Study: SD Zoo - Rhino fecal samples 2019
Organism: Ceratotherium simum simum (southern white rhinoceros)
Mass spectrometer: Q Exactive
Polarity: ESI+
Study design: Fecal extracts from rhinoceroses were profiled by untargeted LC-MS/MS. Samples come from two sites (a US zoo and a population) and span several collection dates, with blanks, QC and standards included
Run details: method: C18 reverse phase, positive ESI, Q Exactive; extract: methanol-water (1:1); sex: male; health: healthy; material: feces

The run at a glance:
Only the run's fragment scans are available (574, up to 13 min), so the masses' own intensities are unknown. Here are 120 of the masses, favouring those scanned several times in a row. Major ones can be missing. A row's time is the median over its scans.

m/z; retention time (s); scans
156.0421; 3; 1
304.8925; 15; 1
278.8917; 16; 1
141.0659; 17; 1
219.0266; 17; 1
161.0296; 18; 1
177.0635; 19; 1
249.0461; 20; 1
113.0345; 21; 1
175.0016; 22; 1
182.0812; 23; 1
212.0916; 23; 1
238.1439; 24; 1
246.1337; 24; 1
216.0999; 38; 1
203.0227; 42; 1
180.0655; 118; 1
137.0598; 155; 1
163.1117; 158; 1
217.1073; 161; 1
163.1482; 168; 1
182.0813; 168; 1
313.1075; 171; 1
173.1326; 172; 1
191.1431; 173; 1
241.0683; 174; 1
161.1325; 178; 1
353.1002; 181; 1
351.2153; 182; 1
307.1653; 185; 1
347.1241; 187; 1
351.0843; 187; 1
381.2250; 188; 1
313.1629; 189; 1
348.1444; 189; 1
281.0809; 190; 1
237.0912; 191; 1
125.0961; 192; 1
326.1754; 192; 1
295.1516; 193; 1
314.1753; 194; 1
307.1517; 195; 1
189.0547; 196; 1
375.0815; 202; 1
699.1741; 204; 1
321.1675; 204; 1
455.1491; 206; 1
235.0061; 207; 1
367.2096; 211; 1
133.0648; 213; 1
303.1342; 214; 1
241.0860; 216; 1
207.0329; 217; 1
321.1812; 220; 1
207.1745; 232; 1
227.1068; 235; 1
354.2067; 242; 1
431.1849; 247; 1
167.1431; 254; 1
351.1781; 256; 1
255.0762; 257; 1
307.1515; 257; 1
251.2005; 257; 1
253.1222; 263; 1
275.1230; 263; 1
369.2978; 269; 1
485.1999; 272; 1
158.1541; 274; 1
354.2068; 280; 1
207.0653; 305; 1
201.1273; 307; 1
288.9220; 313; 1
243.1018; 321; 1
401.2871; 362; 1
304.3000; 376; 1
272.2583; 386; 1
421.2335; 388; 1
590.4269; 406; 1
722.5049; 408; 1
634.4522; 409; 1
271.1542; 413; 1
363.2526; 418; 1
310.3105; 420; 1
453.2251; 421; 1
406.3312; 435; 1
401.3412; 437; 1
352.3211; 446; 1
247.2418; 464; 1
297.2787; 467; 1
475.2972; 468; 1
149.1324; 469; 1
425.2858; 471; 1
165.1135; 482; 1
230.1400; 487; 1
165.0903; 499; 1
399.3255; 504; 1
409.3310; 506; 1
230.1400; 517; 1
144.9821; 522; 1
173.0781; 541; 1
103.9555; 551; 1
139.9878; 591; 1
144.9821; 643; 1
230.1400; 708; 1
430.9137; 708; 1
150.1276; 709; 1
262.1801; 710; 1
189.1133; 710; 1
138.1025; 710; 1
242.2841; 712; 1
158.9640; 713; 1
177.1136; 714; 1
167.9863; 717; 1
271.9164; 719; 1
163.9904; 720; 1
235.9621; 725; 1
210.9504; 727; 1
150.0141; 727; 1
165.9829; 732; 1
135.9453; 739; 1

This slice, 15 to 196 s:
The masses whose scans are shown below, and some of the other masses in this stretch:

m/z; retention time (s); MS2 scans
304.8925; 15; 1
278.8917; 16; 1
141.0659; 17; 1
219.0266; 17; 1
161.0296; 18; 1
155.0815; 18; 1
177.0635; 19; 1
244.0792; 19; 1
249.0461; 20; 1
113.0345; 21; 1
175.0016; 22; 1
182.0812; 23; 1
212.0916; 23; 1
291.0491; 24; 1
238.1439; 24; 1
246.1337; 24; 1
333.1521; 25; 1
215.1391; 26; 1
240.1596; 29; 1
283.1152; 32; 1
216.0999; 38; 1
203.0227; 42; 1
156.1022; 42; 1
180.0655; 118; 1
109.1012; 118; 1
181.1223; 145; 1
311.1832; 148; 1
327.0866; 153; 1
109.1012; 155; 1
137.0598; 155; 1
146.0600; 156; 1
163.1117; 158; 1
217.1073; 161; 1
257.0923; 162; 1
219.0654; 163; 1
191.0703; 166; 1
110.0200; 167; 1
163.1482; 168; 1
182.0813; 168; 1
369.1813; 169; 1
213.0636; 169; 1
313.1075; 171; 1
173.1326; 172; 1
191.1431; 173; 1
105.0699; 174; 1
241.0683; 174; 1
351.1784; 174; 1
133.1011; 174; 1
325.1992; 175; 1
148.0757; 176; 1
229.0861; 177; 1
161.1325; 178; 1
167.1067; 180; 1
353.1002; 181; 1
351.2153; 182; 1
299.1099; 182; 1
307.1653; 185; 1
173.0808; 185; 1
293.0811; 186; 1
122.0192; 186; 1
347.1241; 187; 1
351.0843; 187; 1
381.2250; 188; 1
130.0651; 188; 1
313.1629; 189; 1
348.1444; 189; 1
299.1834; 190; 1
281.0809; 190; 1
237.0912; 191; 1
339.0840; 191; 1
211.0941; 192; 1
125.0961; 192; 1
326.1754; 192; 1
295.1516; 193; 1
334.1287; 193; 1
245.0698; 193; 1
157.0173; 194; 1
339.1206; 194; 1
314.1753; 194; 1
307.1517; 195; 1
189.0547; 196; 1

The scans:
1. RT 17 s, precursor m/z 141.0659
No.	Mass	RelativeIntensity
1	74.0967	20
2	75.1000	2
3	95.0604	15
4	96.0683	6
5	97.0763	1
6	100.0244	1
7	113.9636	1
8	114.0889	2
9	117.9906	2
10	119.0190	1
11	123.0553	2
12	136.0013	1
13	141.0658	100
Ion C6H9N2O2+, likely [M+H]+ of C6H8N2O2; structure open. (p = 0.71).
Possible structures for C6H8N2O2 [M+H]+ (probability): 31% imidazole propionate, O=C(O)CCc1c[nH]cn1 | 69% other
Peak formulas, by exact mass: 95.0604 = C5H7N2+ (CH2O2 lost) | 97.0763 = C5H9N2+ (CO2 lost) | 123.0553 = C6H7N2O+ (H2O lost) | 141.0658 = C6H9N2O2+ precursor

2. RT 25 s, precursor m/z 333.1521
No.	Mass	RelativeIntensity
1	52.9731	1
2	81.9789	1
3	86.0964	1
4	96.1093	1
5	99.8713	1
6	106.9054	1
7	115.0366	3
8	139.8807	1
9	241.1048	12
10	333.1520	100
Small ions: 86.0964 C5H12N+.

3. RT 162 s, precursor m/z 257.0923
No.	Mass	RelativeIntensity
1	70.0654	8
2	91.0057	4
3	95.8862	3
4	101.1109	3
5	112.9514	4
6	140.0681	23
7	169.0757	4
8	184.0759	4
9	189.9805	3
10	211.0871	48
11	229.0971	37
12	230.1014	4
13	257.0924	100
Ion C14H13N2O3+, likely [M+H]+ of C14H12N2O3; structure open. (p = 0.95).
Peak formulas, by exact mass: 70.0654 = C4H8N+ | 169.0757 = C11H9N2+ (C3H4O3 lost) | 184.0759 = C12H10NO+ (C2H3NO2 lost) | 211.0871 = C13H11N2O+ (CH2O2 lost) | 229.0971 = C13H13N2O2+ (CO lost) | 257.0924 = C14H13N2O3+ precursor

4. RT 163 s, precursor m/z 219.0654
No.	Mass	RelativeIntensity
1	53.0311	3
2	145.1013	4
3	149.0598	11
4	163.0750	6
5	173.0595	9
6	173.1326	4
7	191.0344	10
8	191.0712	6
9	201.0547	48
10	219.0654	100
Ion C12H11O4+, likely [M+H]+ of C12H10O4; structure open. (p = 0.72).
Peak formulas, by exact mass: 149.0598 = C9H9O2+ (C3H2O2 lost) | 163.0750 = C10H11O2+ (C2O2 lost) | 173.0595 = C11H9O2+ (CH2O2 lost) | 191.0344 = C10H7O4+ (C2H4 lost) | 191.0712 = C11H11O3+ (CO lost) | 201.0547 = C12H9O3+ (H2O lost) | 219.0654 = C12H11O4+ precursor

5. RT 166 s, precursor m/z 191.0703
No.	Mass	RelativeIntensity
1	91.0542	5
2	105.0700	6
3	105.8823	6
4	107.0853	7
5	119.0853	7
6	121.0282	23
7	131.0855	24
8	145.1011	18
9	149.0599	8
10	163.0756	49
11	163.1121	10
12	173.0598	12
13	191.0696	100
Ion formula C11H11O3+; adduct and structure open. (p = 1.00).
Peak formulas, by exact mass: 91.0542 = C7H7+ | 105.0700 = C8H9+ (C3H2O3 lost) | 107.0853 = C8H11+ (C3O3 lost) | 119.0853 = C9H11+ (C2O3 lost) | 121.0282 = C7H5O2+ (C4H6O lost) | 149.0599 = C9H9O2+ (C2H2O lost) | 163.0756 = C10H11O2+ (CO lost) | 173.0598 = C11H9O2+ (H2O lost) | 191.0696 = C11H11O3+ precursor

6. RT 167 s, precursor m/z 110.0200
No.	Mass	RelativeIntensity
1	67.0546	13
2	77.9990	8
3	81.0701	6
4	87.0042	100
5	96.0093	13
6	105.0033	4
Reads as inorganic or metal-containing ion. A better scan would help confirm this. (p = 0.90)

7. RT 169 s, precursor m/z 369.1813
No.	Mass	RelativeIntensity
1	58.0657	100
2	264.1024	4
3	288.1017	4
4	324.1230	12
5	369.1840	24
Ion C21H25N2O4+, likely [M+H]+ of C21H24N2O4; structure open. (p = 0.72).
Peak formulas, by exact mass: 58.0657 = C3H8N+ | 264.1024 = C17H14NO2+ | 288.1017 = C19H14NO2+ | 324.1230 = C19H18NO4+ (C2H7N lost) | 369.1840 = C21H25N2O4+ precursor

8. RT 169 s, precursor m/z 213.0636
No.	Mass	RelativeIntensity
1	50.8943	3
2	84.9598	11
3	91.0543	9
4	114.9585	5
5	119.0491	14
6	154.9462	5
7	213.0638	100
Ion C10H10N2NaO2+, likely [M+Na]+ of C10H10N2O2; structure open. This ion alone may not settle the call. (p = 0.76).
Peak formulas, by exact mass: 91.0543 = C7H7+ | 119.0491 = C8H7O+ (C2H3N2NaO lost) | 213.0638 = C10H10N2NaO2+ precursor

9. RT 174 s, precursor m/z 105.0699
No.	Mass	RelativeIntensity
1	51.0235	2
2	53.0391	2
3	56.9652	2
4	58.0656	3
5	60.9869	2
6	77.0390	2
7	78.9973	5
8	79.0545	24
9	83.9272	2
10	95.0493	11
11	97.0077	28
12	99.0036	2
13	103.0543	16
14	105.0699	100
Ion formula C8H9+; adduct and structure open.

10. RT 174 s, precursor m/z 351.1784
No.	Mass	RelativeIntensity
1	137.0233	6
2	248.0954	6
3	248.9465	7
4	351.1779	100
Ion formula probably C17H28NaO6+. A better scan would help confirm this.

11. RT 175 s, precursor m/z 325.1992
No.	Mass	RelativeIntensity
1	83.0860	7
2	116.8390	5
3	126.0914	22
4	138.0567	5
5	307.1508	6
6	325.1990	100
Small ions: 126.0914 C7H12NO+, 83.0860 C6H11+.

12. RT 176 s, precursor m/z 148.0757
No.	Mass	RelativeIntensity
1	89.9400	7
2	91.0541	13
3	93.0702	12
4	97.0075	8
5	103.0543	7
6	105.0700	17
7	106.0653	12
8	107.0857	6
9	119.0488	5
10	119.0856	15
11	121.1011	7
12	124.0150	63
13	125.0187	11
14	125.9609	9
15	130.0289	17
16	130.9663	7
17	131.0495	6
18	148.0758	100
Ion formula C9H10NO+; adduct and structure open.

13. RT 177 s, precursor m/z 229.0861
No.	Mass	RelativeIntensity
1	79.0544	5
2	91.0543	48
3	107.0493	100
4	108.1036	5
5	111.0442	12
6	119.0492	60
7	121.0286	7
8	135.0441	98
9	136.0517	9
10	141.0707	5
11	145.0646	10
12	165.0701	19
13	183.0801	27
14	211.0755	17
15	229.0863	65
[M+H]+ of C14H12O3, probably O=C1C=C(C=Cc2ccc(O)cc2)C=C(O)C1. (p = 0.75). Likely class: Stilbenes.
Possible structures for C14H12O3 [M+H]+ (probability): 75% O=C1C=C(C=Cc2ccc(O)cc2)C=C(O)C1 | 25% other
Peak formulas, by exact mass: 79.0544 = C6H7+ | 91.0543 = C7H7+ benzyl/tropylium | 107.0493 = C7H7O+ | 111.0442 = C6H7O2+ (piece *C1=CC(=O)CC(O)=C1) | 119.0492 = C8H7O+ (piece *C=Cc1ccc(O)cc1) | 121.0286 = C7H5O2+ | 135.0441 = C8H7O2+ (piece *C=CC1=CC(=O)CC(O)=C1) | 141.0707 = C11H9+ (C3H4O3 lost) | 145.0646 = C10H9O+ (C4H4O2 lost) | 165.0701 = C13H9+ (CH2O2 + H2O lost) | 183.0801 = C13H11O+ (CH2O2 lost) | 211.0755 = C14H11O2+ (H2O lost) | 229.0863 = C14H13O3+ precursor

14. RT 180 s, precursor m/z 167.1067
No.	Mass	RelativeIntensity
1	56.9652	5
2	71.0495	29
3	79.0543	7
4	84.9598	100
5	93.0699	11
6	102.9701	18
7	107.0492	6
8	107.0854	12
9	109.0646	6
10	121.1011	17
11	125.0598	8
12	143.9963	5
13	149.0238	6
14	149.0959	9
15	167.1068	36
Ion formula C10H15O2+; adduct and structure open.

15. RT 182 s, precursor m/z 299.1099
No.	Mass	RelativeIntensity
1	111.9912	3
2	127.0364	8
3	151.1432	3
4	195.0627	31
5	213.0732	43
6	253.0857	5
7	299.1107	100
[M+Na]+ of C12H20O7, probably 3R-[3R-(3R-Hydroxybutyryloxy)-butyryloxy)buteric acid, CC(O)CC(=O)OC(C)CC(=O)OC(C)CC(=O)O. (p = 0.71).
Possible structures for C12H20O7 [M+Na]+ (probability): 71% 3R-[3R-(3R-Hydroxybutyryloxy)-butyryloxy)buteric acid, CC(O)CC(=O)OC(C)CC(=O)OC(C)CC(=O)O | 29% other
Peak formulas, by exact mass: 127.0364 = C4H8NaO3+ | 195.0627 = C8H12NaO4+ | 213.0732 = C8H14NaO5+ (C4H6O2 lost) | 299.1107 = C12H20NaO7+ precursor

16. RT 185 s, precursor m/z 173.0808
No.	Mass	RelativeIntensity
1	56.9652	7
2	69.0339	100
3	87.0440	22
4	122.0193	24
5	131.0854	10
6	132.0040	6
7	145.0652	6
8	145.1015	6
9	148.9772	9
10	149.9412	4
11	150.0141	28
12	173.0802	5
Ion formula C8H13O4+; adduct and structure open. (p = 0.98).
Peak formulas, by exact mass: 69.0339 = C4H5O+ | 87.0440 = C4H7O2+ (C4H6O2 lost) | 173.0802 = C8H13O4+ precursor

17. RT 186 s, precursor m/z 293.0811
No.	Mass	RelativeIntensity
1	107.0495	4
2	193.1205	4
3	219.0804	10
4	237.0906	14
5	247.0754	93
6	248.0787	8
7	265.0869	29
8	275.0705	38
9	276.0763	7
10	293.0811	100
Ion C18H13O4+, likely [M+H]+ of C18H12O4; structure open. (p = 0.89).
Possible structures for C18H12O4 [M+H]+ (probability): 47% Polyporic acid, O=C1C(O)=C(c2ccccc2)C(=O)C(O)=C1c1ccccc1 | 16% Tanshinol A, Cc1coc2c1C(=O)C(=O)c1c-2ccc2c(CO)cccc12 | 5% 2,3-dihydroxy-2,3-dihydrochrysene-1,4-dione, O=C1c2ccc3c(ccc4ccccc43)c2C(=O)C(O)C1O | 32% other
Peak formulas, by exact mass: 107.0495 = C7H7O+ | 219.0804 = C16H11O+ (C2H2O3 lost) | 237.0906 = C16H13O2+ (C2O2 lost) | 247.0754 = C17H11O2+ (CH2O2 lost) | 265.0869 = C17H13O3+ (CO lost) | 275.0705 = C18H11O3+ (H2O lost) | 293.0811 = C18H13O4+ precursor

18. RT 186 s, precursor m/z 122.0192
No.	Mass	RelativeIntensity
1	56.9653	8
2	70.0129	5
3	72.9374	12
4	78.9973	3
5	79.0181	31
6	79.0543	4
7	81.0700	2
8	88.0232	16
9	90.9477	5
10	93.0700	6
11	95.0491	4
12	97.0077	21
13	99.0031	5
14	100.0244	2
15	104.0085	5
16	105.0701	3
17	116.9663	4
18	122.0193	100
Losses from the precursor: H2O to 104.0085.

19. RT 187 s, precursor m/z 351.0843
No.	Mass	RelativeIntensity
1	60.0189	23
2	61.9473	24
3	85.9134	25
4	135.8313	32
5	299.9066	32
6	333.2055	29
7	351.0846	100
Ion formula probably C18H16NaO6+. A better scan would help confirm this.

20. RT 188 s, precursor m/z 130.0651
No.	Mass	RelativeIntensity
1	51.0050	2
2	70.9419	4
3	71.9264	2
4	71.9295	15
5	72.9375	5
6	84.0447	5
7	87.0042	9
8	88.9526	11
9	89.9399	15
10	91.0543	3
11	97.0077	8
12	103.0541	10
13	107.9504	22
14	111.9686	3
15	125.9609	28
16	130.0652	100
Ion formula probably C9H8N+.

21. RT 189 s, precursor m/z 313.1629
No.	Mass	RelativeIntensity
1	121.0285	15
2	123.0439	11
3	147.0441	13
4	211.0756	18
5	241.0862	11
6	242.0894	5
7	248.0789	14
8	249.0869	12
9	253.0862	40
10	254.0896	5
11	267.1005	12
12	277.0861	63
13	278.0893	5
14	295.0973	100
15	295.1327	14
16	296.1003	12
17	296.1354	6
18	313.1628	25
Ion formula C19H22NO3+; adduct and structure open. What was isolated is the M+1 isotope of that ion.

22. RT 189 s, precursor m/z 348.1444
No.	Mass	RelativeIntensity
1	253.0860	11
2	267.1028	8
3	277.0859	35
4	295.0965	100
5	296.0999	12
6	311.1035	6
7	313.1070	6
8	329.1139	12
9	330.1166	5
Ion C18H22NO6+, likely [M+NH4]+ of C18H18O6; structure open. (p = 0.85).
Possible structures for C18H18O6 [M+NH4]+ (probability): 12% O=C(O)CCc1ccc(O)c(-c2cc(CCC(=O)O)ccc2O)c1 | 88% other
Peak formulas, by exact mass: 253.0860 = C16H13O3+ | 277.0859 = C18H13O3+ | 295.0965 = C18H15O4+ (2 H2O + NH3 lost) | 313.1070 = C18H17O5+ (H2O + NH3 lost)

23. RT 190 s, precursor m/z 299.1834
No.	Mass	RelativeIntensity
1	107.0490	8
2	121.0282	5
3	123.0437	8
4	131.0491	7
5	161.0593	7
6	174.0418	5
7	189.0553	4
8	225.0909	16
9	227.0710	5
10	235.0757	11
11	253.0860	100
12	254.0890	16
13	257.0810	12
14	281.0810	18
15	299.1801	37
Small ions: 123.0437 C7H7O2+, 107.0490 C7H7O+.

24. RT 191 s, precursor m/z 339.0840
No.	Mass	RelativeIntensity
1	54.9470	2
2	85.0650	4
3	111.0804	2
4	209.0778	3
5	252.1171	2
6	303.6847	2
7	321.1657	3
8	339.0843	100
Ion formula probably C17H16NaO6+. A better scan would help confirm this.

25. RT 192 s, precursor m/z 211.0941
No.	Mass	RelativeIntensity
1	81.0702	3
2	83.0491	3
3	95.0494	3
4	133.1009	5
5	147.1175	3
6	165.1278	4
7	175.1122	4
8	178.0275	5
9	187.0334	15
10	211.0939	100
Ion formula probably C9H16NaO4+. A better scan would help confirm this.

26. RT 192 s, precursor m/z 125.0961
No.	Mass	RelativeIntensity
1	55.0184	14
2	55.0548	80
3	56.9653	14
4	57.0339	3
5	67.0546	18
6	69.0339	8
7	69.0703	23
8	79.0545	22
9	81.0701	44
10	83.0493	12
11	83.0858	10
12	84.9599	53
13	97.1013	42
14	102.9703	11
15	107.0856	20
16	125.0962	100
Ion C8H13O+, likely [M+H]+ of C8H12O; structure open. (p = 0.79).
Peak formulas, by exact mass: 55.0184 = C3H3O+ (C5H10 lost) | 55.0548 = C4H7+ (C4H6O lost) | 57.0339 = C3H5O+ (C5H8 lost) | 67.0546 = C5H7+ (C3H6O lost) | 69.0339 = C4H5O+ (C4H8 lost) | 69.0703 = C5H9+ (C3H4O lost) | 79.0545 = C6H7+ (C2H6O lost) | 81.0701 = C6H9+ (C2H4O lost) | 83.0493 = C5H7O+ (C3H6 lost) | 83.0858 = C6H11+ (C2H2O lost) | 97.1013 = C7H13+ (CO lost) | 107.0856 = C8H11+ (H2O lost) | 125.0962 = C8H13O+ precursor

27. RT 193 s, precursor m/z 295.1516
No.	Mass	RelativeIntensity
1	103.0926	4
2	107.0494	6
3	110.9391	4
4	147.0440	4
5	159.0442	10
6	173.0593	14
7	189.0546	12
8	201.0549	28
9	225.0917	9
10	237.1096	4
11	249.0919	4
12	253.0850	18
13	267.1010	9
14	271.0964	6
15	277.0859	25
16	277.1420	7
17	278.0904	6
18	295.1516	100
Ion formula probably C14H24NaO5+. This ion alone may not settle the call.

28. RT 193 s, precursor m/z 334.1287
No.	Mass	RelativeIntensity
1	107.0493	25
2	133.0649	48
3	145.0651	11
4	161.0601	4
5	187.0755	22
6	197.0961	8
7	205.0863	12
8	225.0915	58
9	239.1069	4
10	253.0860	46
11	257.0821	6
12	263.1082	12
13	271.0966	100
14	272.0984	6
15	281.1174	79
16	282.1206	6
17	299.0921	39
Ion C17H20NO6+, likely [M+NH4]+ of C17H16O6; structure open. (p = 0.74).
Peak formulas, by exact mass: 107.0493 = C7H7O+ | 133.0649 = C9H9O+ | 145.0651 = C10H9O+ | 161.0601 = C10H9O2+ | 187.0755 = C12H11O2+ | 197.0961 = C14H13O+ | 205.0863 = C12H13O3+ | 225.0915 = C15H13O2+ | 239.1069 = C16H15O2+ (CH5NO4 lost) | 253.0860 = C16H13O3+ | 271.0966 = C16H15O4+ (CH5NO2 lost) | 299.0921 = C17H15O5+ (H2O + NH3 lost)

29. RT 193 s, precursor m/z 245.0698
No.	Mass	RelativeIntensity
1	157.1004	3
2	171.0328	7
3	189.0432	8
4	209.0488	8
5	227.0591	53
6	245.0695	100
Reads as metal adduct ion. (p = 0.92)

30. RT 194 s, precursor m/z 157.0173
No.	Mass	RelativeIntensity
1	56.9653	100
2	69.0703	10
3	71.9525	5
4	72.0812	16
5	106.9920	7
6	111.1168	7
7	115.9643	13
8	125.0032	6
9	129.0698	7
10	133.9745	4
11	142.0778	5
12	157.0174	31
Reads as inorganic or metal-containing ion. (p = 0.80)

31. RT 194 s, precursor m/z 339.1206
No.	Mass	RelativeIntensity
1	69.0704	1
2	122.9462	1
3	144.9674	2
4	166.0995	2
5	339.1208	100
Ion formula probably C18H20NaO5+. A better scan would help confirm this.

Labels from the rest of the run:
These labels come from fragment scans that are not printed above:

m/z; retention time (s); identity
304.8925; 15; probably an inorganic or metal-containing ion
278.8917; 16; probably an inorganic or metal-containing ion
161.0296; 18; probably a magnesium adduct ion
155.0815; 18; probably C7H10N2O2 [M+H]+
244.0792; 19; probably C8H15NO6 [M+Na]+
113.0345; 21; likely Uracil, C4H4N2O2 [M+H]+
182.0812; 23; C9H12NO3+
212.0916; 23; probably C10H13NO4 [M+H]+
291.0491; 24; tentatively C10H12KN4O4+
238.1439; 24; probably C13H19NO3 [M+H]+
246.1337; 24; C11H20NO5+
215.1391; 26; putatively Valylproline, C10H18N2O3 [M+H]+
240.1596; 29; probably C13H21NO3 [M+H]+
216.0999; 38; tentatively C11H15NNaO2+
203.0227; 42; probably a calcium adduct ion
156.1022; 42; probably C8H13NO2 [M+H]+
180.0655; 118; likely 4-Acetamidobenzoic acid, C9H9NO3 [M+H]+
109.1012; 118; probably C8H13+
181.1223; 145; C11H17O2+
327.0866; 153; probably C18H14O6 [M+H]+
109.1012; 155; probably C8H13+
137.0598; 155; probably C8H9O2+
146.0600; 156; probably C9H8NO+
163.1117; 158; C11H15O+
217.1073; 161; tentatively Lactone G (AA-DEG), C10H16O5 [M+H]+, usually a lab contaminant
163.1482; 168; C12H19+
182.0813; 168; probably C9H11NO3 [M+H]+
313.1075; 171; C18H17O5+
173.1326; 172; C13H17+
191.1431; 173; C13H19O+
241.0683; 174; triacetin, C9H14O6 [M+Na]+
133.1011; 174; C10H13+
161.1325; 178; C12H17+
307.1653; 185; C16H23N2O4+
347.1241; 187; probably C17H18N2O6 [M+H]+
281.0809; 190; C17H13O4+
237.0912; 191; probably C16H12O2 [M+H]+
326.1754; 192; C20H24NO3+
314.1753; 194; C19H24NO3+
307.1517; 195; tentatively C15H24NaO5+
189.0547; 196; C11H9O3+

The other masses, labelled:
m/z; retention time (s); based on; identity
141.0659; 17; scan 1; probably C6H8N2O2 [M+H]+
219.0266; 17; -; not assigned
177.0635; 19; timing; probably [M+Na]+ of the molecule that gives 155.0815 (C7H10N2O2)
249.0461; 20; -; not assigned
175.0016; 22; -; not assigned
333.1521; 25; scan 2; not assigned
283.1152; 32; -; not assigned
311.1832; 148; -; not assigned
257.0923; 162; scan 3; probably C14H12N2O3 [M+H]+
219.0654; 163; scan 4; probably C12H10O4 [M+H]+
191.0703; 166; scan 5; C11H11O3+
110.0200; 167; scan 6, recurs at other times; probably an inorganic or metal-containing ion (perhaps background, or a peak's tail)
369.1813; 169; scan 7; probably C21H24N2O4 [M+H]+
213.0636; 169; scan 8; probably C10H10N2O2 [M+Na]+
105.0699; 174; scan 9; probably C8H9+
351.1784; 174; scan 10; tentatively C17H28NaO6+
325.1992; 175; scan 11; not assigned
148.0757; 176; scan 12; probably C9H10NO+
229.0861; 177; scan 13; likely O=C1C=C(C=Cc2ccc(O)cc2)C=C(O)C1, C14H12O3 [M+H]+
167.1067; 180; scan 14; probably C10H15O2+
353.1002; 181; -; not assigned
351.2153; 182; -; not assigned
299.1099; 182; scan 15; likely 3R-[3R-(3R-Hydroxybutyryloxy)-butyryloxy)buteric acid, C12H20O7 [M+Na]+
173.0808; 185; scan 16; C8H13O4+
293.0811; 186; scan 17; probably C18H12O4 [M+H]+
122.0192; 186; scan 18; not assigned
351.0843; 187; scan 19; tentatively C18H16NaO6+
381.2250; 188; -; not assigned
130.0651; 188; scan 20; tentatively C9H8N+
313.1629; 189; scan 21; perhaps an isotope peak of C19H22NO3+
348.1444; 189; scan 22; probably C18H18O6 [M+NH4]+
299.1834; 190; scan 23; not assigned
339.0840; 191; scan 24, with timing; probably [M+Na]+ of the molecule that gives 334.1287 (C17H16O6)
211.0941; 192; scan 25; tentatively C9H16NaO4+
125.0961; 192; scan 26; probably C8H12O [M+H]+
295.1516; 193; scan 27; tentatively C14H24NaO5+
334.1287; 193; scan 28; probably C17H16O6 [M+NH4]+
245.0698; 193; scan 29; probably a metal adduct ion
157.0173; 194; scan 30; probably an inorganic or metal-containing ion
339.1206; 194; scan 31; tentatively C18H20NaO5+

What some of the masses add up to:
- At 18 s, 2 masses probably come from one molecule, C7H10N2O2: 155.0815 [M+H]+ and 177.0635 [M+Na]+.
- At 193 s, 2 masses probably come from one molecule, C17H16O6: 334.1287 [M+NH4]+ and 339.0840 [M+Na]+.